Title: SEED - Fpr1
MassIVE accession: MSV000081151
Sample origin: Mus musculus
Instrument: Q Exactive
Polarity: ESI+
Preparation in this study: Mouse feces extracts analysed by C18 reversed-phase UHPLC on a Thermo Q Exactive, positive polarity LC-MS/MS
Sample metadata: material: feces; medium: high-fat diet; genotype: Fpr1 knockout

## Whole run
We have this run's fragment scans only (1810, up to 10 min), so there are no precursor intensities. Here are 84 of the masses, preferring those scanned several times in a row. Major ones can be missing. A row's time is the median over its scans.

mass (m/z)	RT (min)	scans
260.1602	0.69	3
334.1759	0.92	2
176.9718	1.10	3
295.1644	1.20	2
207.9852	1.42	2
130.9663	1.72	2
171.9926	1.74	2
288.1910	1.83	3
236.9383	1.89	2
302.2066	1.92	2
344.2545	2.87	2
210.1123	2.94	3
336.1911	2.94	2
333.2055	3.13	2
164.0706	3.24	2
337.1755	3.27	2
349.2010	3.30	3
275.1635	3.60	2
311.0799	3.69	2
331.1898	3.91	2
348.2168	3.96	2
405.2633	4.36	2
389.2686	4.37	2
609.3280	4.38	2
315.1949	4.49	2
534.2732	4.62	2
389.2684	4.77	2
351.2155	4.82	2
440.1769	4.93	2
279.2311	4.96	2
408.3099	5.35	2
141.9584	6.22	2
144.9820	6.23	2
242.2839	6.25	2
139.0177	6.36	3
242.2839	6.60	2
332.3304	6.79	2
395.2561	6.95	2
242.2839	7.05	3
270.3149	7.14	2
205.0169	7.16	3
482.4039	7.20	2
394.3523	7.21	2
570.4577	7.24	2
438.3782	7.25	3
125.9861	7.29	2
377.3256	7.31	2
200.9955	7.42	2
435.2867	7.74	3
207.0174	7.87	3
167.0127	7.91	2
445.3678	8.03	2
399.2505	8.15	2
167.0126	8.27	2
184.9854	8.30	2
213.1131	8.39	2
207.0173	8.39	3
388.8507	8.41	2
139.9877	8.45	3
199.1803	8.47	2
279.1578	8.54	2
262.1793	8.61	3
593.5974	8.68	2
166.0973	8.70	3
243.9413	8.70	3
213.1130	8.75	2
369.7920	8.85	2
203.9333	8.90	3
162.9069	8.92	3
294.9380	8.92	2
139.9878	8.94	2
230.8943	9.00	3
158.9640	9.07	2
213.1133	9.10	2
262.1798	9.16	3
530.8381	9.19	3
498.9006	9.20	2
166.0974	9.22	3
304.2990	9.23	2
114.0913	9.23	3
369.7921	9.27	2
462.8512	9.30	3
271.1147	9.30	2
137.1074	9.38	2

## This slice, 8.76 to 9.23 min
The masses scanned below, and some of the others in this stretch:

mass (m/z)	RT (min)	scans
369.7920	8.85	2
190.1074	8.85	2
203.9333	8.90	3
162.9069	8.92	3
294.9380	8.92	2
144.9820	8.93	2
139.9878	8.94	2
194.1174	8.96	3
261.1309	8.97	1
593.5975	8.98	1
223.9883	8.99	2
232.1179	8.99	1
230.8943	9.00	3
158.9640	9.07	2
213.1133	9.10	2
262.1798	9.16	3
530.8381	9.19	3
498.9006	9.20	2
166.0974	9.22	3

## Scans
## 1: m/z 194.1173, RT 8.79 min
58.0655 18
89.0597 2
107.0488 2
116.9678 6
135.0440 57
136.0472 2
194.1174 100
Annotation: [M]+ of C11H16NO2; best candidate, uncertain: (4-carboxyphenyl)methyl-trimethylazanium, C[N+](C)(C)Cc1ccc(C(=O)O)cc1. Confidence 0.57.
Peak formulas, by exact mass:
  194.1174 precursor
  135.0440 C8H7O2+ (C3H9N lost)
  107.0488 C7H7O+ (C4H9NO lost)
  58.0655 C3H8N+
Chance of each structure for C11H16NO2 [M]+:
  (4-carboxyphenyl)methyl-trimethylazanium, C[N+](C)(C)Cc1ccc(C(=O)O)cc1 57%
  (3-carboxyphenyl)methyl-trimethylazanium, C[N+](C)(C)Cc1cccc(C(=O)O)c1 6%
  something else 37%

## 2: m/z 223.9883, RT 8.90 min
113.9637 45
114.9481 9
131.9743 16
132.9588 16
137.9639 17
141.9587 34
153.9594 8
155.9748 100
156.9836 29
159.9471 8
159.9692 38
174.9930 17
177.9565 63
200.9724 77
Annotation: Likely inorganic or metal-containing ion. Confidence 0.80.

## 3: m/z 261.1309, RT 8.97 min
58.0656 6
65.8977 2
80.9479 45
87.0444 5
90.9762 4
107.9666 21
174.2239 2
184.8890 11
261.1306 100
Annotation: Best ion formula, uncertain: C10H22NaO6+. This ion alone may not settle the call.

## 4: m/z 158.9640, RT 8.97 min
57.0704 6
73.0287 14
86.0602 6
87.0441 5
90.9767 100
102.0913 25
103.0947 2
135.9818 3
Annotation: Likely salt cluster ion. A better scan would help confirm this. Confidence 0.78.

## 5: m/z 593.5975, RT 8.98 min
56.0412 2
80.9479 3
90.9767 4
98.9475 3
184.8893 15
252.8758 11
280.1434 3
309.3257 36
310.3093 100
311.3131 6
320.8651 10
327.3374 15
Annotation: Best ion formula, uncertain: C38H77N2O2+. The call may need more than this one scan. Confidence 0.77.
Peak formulas, by exact mass:
  327.3374 C20H43N2O+
  310.3093 C20H40NO+
  309.3257 C20H41N2+
Chance of each structure for C38H76N2O2 [M+H]+:
  CCCCCCCCCCCCCCCCCC(=O)NCCNC(=O)CCCCCCCCCCCCCCCCC 47%
  something else 53%

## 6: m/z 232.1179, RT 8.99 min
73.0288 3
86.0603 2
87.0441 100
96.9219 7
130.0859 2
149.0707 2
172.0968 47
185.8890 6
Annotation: [M+H]+ of C10H17NO5; best candidate, uncertain: 2-[acetyl(2-acetyloxyethyl)amino]ethyl acetate, CC(=O)OCCN(CCOC(C)=O)C(C)=O. Confidence 0.51. Class: Carboxylic acids and derivatives.
Peak formulas, by exact mass:
  172.0968 C8H14NO3+ (C2H4O2 lost)
  87.0441 C4H7O2+
Chance of each structure for C10H17NO5 [M+H]+:
  2-[acetyl(2-acetyloxyethyl)amino]ethyl acetate, CC(=O)OCCN(CCOC(C)=O)C(C)=O 51%
  something else 49%

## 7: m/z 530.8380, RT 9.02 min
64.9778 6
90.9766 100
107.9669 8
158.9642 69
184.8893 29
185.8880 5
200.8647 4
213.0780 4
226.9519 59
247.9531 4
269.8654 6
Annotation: Probably not a sample metabolite as such: salt cluster ion, C5H9O12Cl2Na7K+. Confidence 0.85.

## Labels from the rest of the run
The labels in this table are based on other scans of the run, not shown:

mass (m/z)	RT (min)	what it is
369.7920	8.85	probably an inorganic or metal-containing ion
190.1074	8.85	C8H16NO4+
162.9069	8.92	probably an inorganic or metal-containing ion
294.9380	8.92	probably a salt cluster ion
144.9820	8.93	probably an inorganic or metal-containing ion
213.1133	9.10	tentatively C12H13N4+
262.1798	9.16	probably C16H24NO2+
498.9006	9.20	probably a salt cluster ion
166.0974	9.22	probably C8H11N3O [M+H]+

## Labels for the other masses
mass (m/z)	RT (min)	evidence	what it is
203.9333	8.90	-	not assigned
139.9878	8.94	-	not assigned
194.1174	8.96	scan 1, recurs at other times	tentatively (4-carboxyphenyl)methyl-trimethylazanium, C11H16NO2 [M]+, usually a lab contaminant (perhaps background, or a peak's tail)
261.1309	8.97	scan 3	tentatively C10H22NaO6+
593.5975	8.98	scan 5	tentatively C38H77N2O2+
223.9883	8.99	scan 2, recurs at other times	probably an inorganic or metal-containing ion (perhaps background, or a peak's tail)
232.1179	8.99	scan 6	tentatively 2-[acetyl(2-acetyloxyethyl)amino]ethyl acetate, C10H17NO5 [M+H]+, usually a lab contaminant
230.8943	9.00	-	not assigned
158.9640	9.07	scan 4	probably a salt cluster ion
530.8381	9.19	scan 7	probably a salt cluster ion